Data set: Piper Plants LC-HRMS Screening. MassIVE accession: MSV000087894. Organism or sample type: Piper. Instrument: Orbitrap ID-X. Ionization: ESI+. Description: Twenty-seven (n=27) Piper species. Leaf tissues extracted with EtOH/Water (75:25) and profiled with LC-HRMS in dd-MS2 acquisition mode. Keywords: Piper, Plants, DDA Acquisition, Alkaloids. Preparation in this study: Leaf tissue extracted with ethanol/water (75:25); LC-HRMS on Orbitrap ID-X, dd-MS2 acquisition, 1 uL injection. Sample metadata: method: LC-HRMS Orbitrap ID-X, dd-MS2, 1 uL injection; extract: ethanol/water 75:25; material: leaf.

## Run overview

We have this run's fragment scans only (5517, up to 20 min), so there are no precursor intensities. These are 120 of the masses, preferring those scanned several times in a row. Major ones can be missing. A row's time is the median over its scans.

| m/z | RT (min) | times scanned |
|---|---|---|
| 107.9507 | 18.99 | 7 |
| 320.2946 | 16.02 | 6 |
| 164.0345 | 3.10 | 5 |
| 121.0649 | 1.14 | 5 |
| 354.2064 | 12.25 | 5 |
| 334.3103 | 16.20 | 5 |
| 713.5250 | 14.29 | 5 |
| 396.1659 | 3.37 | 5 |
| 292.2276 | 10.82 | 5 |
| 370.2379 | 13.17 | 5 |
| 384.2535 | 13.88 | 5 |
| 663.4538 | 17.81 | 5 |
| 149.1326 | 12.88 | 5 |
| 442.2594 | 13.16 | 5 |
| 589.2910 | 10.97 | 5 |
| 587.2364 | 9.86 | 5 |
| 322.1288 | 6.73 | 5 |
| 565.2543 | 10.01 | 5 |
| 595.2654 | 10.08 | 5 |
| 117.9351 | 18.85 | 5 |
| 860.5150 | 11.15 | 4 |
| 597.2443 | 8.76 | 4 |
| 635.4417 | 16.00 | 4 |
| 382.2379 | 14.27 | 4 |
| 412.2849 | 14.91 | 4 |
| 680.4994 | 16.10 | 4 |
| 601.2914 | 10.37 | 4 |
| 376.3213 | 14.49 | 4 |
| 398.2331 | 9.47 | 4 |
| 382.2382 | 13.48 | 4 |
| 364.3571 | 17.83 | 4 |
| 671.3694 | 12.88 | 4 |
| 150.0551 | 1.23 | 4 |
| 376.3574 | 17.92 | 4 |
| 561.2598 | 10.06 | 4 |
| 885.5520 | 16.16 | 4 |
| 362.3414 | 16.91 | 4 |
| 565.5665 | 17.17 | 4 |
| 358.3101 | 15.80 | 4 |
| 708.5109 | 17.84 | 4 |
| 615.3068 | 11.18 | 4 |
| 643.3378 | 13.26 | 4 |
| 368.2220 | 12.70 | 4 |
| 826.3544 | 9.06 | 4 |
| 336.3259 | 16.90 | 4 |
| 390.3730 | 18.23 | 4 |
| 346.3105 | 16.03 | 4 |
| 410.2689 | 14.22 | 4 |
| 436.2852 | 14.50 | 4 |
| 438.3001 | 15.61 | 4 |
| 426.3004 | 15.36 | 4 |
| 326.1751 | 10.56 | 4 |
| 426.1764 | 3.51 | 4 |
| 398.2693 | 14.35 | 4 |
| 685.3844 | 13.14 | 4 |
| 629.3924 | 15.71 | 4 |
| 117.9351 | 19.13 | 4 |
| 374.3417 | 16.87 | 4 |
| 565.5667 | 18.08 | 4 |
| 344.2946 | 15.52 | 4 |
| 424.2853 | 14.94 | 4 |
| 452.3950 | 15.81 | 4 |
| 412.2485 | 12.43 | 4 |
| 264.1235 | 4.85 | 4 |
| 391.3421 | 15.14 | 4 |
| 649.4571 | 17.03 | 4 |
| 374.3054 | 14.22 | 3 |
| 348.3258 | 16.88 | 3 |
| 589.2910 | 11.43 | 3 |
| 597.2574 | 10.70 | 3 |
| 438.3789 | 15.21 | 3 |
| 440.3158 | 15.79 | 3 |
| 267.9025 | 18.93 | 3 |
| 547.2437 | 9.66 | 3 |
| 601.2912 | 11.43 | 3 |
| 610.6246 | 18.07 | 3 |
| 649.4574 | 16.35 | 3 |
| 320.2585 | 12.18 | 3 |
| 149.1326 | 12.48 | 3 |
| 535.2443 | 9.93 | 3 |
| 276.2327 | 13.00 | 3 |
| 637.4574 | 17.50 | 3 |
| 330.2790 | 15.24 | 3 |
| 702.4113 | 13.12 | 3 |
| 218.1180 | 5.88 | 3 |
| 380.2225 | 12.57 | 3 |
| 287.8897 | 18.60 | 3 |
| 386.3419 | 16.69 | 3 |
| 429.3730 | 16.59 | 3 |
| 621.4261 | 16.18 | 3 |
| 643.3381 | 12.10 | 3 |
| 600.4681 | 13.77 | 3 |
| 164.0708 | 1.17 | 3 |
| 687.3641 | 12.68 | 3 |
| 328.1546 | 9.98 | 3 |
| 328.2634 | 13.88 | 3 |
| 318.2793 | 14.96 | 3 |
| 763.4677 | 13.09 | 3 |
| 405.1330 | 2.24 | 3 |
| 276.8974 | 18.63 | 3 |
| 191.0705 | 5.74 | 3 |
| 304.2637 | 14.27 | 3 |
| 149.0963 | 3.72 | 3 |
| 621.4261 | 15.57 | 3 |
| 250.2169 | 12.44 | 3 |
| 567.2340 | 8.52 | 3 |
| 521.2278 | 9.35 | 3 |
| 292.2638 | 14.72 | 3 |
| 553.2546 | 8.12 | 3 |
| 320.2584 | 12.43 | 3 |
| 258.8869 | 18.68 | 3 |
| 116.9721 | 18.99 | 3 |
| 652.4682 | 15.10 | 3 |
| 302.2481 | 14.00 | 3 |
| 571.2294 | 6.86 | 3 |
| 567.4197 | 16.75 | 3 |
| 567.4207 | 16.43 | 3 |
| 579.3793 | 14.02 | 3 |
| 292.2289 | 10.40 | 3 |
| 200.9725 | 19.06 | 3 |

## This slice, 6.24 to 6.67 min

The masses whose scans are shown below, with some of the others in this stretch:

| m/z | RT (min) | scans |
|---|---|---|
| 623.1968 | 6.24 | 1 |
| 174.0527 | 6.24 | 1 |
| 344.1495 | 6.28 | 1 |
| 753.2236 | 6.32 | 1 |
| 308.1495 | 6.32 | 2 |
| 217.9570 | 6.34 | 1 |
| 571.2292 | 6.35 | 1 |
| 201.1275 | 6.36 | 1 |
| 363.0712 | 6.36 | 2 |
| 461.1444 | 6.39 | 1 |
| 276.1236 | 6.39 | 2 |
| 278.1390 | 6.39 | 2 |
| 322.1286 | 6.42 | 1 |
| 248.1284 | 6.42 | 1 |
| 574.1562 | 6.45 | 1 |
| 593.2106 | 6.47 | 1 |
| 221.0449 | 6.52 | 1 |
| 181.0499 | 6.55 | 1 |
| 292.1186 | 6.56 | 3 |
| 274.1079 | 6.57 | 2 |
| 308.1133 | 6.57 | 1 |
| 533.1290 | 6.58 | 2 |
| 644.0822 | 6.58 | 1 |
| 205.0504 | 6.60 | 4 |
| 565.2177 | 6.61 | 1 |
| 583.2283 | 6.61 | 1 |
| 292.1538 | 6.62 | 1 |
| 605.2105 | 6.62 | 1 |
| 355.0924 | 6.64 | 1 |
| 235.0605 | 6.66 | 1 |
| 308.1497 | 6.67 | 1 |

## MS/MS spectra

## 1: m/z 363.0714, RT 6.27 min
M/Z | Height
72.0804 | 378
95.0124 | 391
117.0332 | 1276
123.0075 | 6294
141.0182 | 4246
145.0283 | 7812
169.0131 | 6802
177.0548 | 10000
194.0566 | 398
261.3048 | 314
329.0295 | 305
Best ion formula, uncertain: C17H15O9+.
Annotated peaks: 177.0548 C10H9O3+ | 169.0131 C7H5O5+ | 145.0283 C9H5O2+ | 141.0182 C6H5O4+ | 117.0332 C8H5O+

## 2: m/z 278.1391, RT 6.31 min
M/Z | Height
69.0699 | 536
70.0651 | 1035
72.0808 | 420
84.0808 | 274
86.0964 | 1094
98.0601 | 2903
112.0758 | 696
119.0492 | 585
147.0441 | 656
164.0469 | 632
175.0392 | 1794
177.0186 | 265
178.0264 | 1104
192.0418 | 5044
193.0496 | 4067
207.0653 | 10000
Composition C15H20NO4+; not identified further.
Annotated peaks: 207.0653 C11H11O4+ | 193.0496 C10H9O4+ | 192.0418 C10H8O4+• | 178.0264 C9H6O4+• | 175.0392 C10H7O3+ | 147.0441 C9H7O2+ | 119.0492 C8H7O+ | 112.0758 C6H10NO+ | 98.0601 C5H8NO+ | 86.0964 C5H12N+ | 72.0808 C4H10N+ | 70.0651 C4H8N+ | 69.0699 C5H9+

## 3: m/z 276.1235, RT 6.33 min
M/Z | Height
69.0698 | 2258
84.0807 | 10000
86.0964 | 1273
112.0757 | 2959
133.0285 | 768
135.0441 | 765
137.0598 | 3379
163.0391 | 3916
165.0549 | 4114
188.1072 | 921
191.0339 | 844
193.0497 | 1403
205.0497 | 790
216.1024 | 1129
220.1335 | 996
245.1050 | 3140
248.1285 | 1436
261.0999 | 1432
C15H18NO4+; most likely C15H17NO4 as [M+H]+. No structure assigned.
Annotated peaks: 261.0999 C14H15NO4+• | 248.1285 C14H18NO3+ | 245.1050 C14H15NO3+• | 220.1335 C13H18NO2+ | 216.1024 C13H14NO2+ | 205.0497 C11H9O4+ | 193.0497 C10H9O4+ | 191.0339 C10H7O4+ | 188.1072 C12H14NO+ | 165.0549 C9H9O3+ | 163.0391 C9H7O3+ | 137.0598 C8H9O2+ | 135.0441 C8H7O2+ | 133.0285 C8H5O2+ | 112.0757 C6H10NO+ | 86.0964 C5H12N+ | 84.0807 C5H10N+ | 69.0698 C5H9+

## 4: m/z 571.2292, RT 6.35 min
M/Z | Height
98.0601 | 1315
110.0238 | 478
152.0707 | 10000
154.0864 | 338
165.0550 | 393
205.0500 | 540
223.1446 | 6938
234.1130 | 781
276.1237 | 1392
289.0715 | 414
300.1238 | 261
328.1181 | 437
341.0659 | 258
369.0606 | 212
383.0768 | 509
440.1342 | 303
Low-mass fragments fit 152.0707 C8H10NO2+, 98.0601 C5H8NO+. Candidate ion formulas, none certain: C29H35N2O10+, score 0.30.

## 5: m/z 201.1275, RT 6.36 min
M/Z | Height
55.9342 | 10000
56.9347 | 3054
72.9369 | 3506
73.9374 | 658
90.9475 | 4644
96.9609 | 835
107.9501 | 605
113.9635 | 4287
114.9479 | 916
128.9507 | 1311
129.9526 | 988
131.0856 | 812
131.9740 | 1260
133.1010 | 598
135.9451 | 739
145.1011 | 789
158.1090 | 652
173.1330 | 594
Likely inorganic or metal-containing ion.

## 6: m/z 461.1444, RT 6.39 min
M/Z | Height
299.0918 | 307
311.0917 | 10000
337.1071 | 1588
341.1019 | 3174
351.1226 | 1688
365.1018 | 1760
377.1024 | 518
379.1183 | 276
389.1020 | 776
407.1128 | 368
C23H25O10+; most likely C23H24O10 as [M+H]+. No structure assigned.
Annotated peaks: 389.1020 C23H17O6+ | 377.1024 C22H17O6+ | 365.1018 C21H17O6+ | 351.1226 C21H19O5+ | 341.1019 C19H17O6+ | 337.1071 C20H17O5+ | 311.0917 C18H15O5+

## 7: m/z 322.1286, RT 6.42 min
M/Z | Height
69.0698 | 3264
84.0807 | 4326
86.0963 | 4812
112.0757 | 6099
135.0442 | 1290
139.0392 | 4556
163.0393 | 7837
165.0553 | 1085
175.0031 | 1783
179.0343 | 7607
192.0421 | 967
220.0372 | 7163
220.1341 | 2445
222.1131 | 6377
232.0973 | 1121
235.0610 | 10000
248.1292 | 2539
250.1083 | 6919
C16H20NO6+; most likely C16H19NO6 as [M+H]+. No structure assigned.
Annotated peaks: 232.0973 C13H14NO3+ | 222.1131 C12H16NO3+ | 220.0372 C11H8O5+• | 179.0343 C9H7O4+ | 165.0553 C9H9O3+ | 163.0393 C9H7O3+ | 139.0392 C7H7O3+ | 135.0442 C8H7O2+ | 112.0757 C6H10NO+ | 86.0963 C5H12N+ | 84.0807 C5H10N+ | 69.0698 C5H9+

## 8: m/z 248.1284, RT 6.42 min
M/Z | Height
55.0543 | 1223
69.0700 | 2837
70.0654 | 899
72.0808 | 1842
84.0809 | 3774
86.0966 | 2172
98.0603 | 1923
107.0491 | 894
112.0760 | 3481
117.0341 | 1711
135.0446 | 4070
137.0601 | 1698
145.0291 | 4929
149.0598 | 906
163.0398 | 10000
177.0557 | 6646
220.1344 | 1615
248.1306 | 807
C14H18NO3+; most likely C14H17NO3 as [M+H]+. No structure assigned. Class: Cinnamic acids and derivatives.
Candidates for C14H17NO3 [M+H]+, with the chance of each: 0.20 COc1cc(C=CC(=O)N2CCCC2)ccc1O | 0.06 COc1ccc(C=CC(=O)N2CCCC2)cc1O | 0.74 none of these
Annotated peaks: 248.1306 C14H18NO3+ (precursor) | 163.0398 C9H7O3+ | 149.0598 C9H9O2+ | 145.0291 C9H5O2+ | 137.0601 C8H9O2+ | 135.0446 C8H7O2+ | 117.0341 C8H5O+ | 112.0760 C6H10NO+ | 107.0491 C7H7O+ | 98.0603 C5H8NO+ | 86.0966 C5H12N+ | 84.0809 C5H10N+ | 72.0808 C4H10N+ | 70.0654 C4H8N+ | 69.0700 C5H9+ | 55.0543 C4H7+

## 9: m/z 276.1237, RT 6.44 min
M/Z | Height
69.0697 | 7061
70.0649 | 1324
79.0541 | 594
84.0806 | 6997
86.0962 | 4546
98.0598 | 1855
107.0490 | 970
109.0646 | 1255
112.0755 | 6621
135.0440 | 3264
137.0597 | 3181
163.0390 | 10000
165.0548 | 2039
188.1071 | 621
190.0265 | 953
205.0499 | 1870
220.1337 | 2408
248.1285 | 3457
C15H18NO4+; most likely C15H17NO4 as [M+H]+. No structure assigned.
Annotated peaks: 248.1285 C14H18NO3+ | 220.1337 C13H18NO2+ | 205.0499 C11H9O4+ | 188.1071 C12H14NO+ | 165.0548 C9H9O3+ | 163.0390 C9H7O3+ | 137.0597 C8H9O2+ | 135.0440 C8H7O2+ | 112.0755 C6H10NO+ | 109.0646 C7H9O+ | 107.0490 C7H7O+ | 98.0598 C5H8NO+ | 86.0962 C5H12N+ | 84.0806 C5H10N+ | 79.0541 C6H7+ | 70.0649 C4H8N+ | 69.0697 C5H9+

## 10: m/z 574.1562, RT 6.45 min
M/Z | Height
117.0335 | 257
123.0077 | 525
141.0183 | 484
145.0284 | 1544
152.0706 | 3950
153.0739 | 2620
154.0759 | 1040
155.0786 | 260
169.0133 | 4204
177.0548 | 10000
Best ion formula, uncertain: C27H28NO13+.
Annotated peaks: 177.0548 C10H9O3+ | 169.0133 C7H5O5+ | 152.0706 C8H10NO2+ | 145.0284 C9H5O2+ | 141.0183 C6H5O4+

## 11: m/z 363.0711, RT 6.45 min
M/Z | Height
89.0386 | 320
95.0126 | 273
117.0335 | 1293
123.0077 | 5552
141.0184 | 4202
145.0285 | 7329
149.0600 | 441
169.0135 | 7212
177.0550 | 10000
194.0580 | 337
C17H15O9+; most likely C17H14O9 as [M+H]+. No structure assigned.
Annotated peaks: 177.0550 C10H9O3+ | 169.0135 C7H5O5+ | 149.0600 C9H9O2+ | 145.0285 C9H5O2+ | 141.0184 C6H5O4+ | 117.0335 C8H5O+

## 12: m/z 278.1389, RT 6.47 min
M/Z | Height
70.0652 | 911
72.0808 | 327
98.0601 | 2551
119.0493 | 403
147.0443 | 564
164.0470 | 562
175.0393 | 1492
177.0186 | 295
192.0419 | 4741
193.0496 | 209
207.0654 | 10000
Composition C15H20NO4+; not identified further. Class: Cinnamic acids and derivatives.
Annotated peaks: 207.0654 C11H11O4+ | 192.0419 C10H8O4+• | 175.0393 C10H7O3+ | 147.0443 C9H7O2+ | 119.0493 C8H7O+ | 98.0601 C5H8NO+ | 70.0652 C4H8N+

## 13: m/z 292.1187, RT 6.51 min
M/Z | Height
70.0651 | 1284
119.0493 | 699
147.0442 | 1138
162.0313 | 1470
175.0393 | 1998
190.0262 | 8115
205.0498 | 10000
C15H18NO5+; most likely C15H17NO5 as [M+H]+. No structure assigned.
Annotated peaks: 205.0498 C11H9O4+ | 190.0262 C10H6O4+• | 175.0393 C10H7O3+ | 162.0313 C9H6O3+• | 147.0442 C9H7O2+ | 119.0493 C8H7O+ | 70.0651 C4H8N+

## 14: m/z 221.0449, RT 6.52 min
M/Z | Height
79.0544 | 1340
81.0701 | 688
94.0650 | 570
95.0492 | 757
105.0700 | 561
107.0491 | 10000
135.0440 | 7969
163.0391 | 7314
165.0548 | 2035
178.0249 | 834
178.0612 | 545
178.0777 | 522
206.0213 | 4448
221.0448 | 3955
Composition C11H9O5+; not identified further.
Annotated peaks: 221.0448 C11H9O5+ (precursor) | 206.0213 C10H6O5+• | 165.0548 C9H9O3+ | 163.0391 C9H7O3+ | 135.0440 C8H7O2+ | 107.0491 C7H7O+ | 105.0700 C8H9+

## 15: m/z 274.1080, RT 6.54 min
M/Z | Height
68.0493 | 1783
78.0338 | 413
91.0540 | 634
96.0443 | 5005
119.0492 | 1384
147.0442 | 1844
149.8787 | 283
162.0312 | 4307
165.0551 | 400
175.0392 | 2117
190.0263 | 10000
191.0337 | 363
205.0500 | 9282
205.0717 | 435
Composition C15H16NO4+; not identified further. Class: Benzodioxoles.
Annotated peaks: 205.0500 C11H9O4+ | 190.0263 C10H6O4+• | 175.0392 C10H7O3+ | 165.0551 C9H9O3+ | 162.0312 C9H6O3+• | 147.0442 C9H7O2+ | 119.0492 C8H7O+ | 96.0443 C5H6NO+ | 91.0540 C7H7+ | 78.0338 C5H4N+ | 68.0493 C4H6N+

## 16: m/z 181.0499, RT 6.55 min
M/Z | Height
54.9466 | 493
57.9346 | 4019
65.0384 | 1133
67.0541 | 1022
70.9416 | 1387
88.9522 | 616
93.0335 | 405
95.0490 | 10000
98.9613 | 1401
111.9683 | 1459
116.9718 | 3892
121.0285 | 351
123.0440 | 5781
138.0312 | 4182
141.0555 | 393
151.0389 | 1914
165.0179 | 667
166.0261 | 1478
C9H9O4+; most likely C9H8O4 as [M+H]+. No structure assigned. Class: Benzodioxoles.
Candidates for C9H8O4 [M+H]+, with the chance of each: 0.34 COc1cc2c(cc1C=O)OCO2 | 0.05 4-methoxy-1,3-benzodioxole-5-carbaldehyde, COc1c(C=O)ccc2c1OCO2 | 0.04 4-methyl-[1,3]dioxolo[4,5-g][1,3]benzodioxole, Cc1cc2c(c3c1OCO3)OCO2 | 0.03 5-methoxy-1,3-benzodioxole-4-carbaldehyde, COc1ccc2c(c1C=O)OCO2 | 0.54 none of these
Annotated peaks: 166.0261 C8H6O4+• | 165.0179 C8H5O4+ | 151.0389 C8H7O3+ | 138.0312 C7H6O3+• | 123.0440 C7H7O2+ | 95.0490 C6H7O+ | 93.0335 C6H5O+ | 67.0541 C5H7+ | 65.0384 C5H5+

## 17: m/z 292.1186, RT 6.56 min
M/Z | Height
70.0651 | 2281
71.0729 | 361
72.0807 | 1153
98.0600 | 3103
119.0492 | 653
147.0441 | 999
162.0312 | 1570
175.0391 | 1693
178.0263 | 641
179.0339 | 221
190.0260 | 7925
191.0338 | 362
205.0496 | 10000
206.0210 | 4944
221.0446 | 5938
Composition C15H18NO5+; not identified further.
Annotated peaks: 221.0446 C11H9O5+ | 206.0210 C10H6O5+• | 205.0496 C11H9O4+ | 190.0260 C10H6O4+• | 175.0391 C10H7O3+ | 162.0312 C9H6O3+• | 147.0441 C9H7O2+ | 119.0492 C8H7O+ | 98.0600 C5H8NO+ | 72.0807 C4H10N+ | 70.0651 C4H8N+

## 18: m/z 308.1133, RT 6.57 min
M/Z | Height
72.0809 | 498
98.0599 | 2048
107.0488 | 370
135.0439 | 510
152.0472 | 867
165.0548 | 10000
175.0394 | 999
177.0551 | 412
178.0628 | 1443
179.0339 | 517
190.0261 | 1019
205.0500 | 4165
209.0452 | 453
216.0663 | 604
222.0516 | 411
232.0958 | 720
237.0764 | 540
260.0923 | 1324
Composition C15H18NO6+; not identified further.
Annotated peaks: 260.0923 C14H14NO4+ | 237.0764 C12H13O5+ | 232.0958 C13H14NO3+ | 216.0663 C12H10NO3+ | 209.0452 C10H9O5+ | 205.0500 C11H9O4+ | 190.0261 C10H6O4+• | 179.0339 C9H7O4+ | 178.0628 C10H10O3+• | 177.0551 C10H9O3+ | 175.0394 C10H7O3+ | 165.0548 C9H9O3+ | 135.0439 C8H7O2+ | 98.0599 C5H8NO+ | 72.0809 C4H10N+

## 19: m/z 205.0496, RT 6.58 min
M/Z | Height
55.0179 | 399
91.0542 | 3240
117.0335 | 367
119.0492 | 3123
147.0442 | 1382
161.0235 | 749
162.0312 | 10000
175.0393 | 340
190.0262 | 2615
Composition C11H9O4+; not identified further. May be an in-source fragment.
Annotated peaks: 190.0262 C10H6O4+• | 162.0312 C9H6O3+• | 161.0235 C9H5O3+ | 147.0442 C9H7O2+ | 119.0492 C8H7O+ | 91.0542 C7H7+

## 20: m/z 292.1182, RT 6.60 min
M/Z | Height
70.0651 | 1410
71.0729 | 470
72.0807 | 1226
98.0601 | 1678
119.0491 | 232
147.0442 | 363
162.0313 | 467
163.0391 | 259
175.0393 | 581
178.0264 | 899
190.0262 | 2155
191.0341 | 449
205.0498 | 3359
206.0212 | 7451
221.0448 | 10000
Composition C15H18NO5+; not identified further.
Annotated peaks: 221.0448 C11H9O5+ | 206.0212 C10H6O5+• | 205.0498 C11H9O4+ | 191.0341 C10H7O4+ | 190.0262 C10H6O4+• | 175.0393 C10H7O3+ | 98.0601 C5H8NO+ | 72.0807 C4H10N+ | 70.0651 C4H8N+

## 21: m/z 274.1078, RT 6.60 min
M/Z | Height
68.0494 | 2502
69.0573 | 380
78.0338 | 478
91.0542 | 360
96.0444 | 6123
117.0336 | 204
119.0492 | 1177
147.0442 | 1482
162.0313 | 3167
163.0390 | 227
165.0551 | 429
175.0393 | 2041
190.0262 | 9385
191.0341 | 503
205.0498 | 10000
Composition C15H16NO4+; not identified further. Class: Benzodioxoles.
Annotated peaks: 205.0498 C11H9O4+ | 191.0341 C10H7O4+ | 190.0262 C10H6O4+• | 175.0393 C10H7O3+ | 165.0551 C9H9O3+ | 162.0313 C9H6O3+• | 147.0442 C9H7O2+ | 119.0492 C8H7O+ | 96.0444 C5H6NO+ | 78.0338 C5H4N+ | 68.0494 C4H6N+

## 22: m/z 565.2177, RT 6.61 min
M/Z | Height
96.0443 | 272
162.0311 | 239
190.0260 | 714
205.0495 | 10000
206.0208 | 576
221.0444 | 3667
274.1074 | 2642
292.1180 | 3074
Candidate ion formulas, none certain: C30H33N2O9+, score 0.08.

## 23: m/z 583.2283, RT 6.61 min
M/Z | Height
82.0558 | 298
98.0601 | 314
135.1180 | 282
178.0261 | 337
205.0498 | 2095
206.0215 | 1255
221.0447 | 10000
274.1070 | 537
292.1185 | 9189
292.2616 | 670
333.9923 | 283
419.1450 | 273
Best ion formula, uncertain: C30H35N2O10+. Another ion of the same compound would help confirm this.
Annotated peaks: 292.1185 C15H18NO5+ | 274.1070 C15H16NO4+ | 221.0447 C11H9O5+ | 206.0215 C10H6O5+• | 205.0498 C11H9O4+

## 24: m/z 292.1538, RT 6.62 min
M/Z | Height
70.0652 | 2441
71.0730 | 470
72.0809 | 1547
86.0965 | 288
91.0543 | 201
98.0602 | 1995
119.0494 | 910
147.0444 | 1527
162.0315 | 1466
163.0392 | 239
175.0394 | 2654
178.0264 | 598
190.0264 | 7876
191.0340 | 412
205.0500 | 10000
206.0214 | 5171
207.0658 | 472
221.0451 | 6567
Tentatively COc1cc(C=CC(=O)N2CCCCC2)cc(OC)c1O (C16H21NO4, [M+H]+). A better scan would help confirm this.
Candidates for C16H21NO4 [M+H]+, with the chance of each: 0.55 COc1cc(C=CC(=O)N2CCCCC2)cc(OC)c1O | 0.45 none of these
Annotated peaks: 207.0658 C11H11O4+ | 205.0500 C11H9O4+ | 191.0340 C10H7O4+ | 190.0264 C10H6O4+• | 175.0394 C10H7O3+ | 162.0315 C9H6O3+• | 147.0444 C9H7O2+ | 119.0494 C8H7O+ | 98.0602 C5H8NO+ | 72.0809 C4H10N+ | 70.0652 C4H8N+

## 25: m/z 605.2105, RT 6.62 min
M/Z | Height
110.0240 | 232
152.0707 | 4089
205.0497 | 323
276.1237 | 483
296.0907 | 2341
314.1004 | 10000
C30H34N2NaO10+; most likely C15H17NO5 as [2M+Na]+. No structure assigned. Another ion of the same compound would help confirm this.
Annotated peaks: 314.1004 C15H17NNaO5+ | 296.0907 C17H14NO4+ | 276.1237 C15H18NO4+ | 152.0707 C8H10NO2+

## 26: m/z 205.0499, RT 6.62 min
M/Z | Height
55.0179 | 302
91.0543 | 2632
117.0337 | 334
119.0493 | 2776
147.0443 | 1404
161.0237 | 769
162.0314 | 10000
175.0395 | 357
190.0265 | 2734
Composition C11H9O4+; not identified further. May be an in-source fragment.
Annotated peaks: 190.0265 C10H6O4+• | 162.0314 C9H6O3+• | 161.0237 C9H5O3+ | 147.0443 C9H7O2+ | 119.0493 C8H7O+ | 91.0543 C7H7+

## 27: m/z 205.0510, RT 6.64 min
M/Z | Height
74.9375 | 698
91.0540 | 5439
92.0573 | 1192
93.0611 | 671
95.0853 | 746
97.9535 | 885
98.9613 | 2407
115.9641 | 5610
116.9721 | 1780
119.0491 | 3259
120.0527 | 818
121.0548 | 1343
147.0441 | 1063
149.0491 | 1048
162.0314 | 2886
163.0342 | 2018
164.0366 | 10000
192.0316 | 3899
Low-mass fragments fit 95.0853 C7H11+, 91.0540 C7H7+. Commonly read as 91.0540 (benzyl or tropylium), though other structures fit.

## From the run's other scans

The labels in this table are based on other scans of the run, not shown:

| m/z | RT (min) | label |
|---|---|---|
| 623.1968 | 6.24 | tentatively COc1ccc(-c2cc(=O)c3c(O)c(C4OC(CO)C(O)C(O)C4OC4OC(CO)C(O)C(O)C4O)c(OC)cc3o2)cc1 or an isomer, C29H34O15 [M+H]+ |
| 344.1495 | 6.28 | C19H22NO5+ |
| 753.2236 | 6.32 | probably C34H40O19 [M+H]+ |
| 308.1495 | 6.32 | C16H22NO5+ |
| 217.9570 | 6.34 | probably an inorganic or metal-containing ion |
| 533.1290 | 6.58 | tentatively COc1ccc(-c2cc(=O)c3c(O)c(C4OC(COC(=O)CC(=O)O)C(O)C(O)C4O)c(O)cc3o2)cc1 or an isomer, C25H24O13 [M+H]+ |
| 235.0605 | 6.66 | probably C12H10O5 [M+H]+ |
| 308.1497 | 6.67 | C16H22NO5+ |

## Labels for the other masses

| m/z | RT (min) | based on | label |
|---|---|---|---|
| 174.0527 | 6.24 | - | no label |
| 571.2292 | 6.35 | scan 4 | no label |
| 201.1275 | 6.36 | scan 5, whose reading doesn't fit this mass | no label |
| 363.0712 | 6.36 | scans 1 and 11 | probably C17H14O9 [M+H]+ |
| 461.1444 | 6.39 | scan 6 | probably C23H24O10 [M+H]+ |
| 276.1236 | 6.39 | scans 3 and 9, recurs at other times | probably C15H17NO4 [M+H]+ (perhaps background, or a peak's tail) |
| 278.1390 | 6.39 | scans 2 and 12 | C15H20NO4+ |
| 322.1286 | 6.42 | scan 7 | probably C16H19NO6 [M+H]+ |
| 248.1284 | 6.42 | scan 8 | probably C14H17NO3 [M+H]+ |
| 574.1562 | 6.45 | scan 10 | tentatively C27H28NO13+ |
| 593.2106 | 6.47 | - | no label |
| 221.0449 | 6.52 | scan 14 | C11H9O5+ |
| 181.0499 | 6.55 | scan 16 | probably C9H8O4 [M+H]+ |
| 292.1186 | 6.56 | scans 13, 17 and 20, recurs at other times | probably C15H17NO5 [M+H]+ (perhaps background, or a peak's tail) |
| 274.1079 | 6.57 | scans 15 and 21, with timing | probably [M+H-H2O]+ of the molecule that gives 605.2105 (C15H17NO5) |
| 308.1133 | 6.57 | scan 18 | C15H18NO6+ |
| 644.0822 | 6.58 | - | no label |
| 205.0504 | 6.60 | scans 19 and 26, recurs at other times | C11H9O4+ (perhaps background, or a peak's tail) |
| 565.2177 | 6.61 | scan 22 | no label |
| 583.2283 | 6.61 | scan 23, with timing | probably [2M+H]+ of the molecule that gives 605.2105 (C15H17NO5) |
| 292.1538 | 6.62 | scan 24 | tentatively COc1cc(C=CC(=O)N2CCCCC2)cc(OC)c1O, C16H21NO4 [M+H]+ |
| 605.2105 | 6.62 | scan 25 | probably C15H17NO5 [2M+Na]+ |
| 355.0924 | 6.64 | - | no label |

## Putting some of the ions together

- At 6.62 min, 3 masses probably come from one molecule, C15H17NO5: 605.2105 [2M+Na]+, 274.1079 [M+H-H2O]+ and 583.2283 [2M+H]+.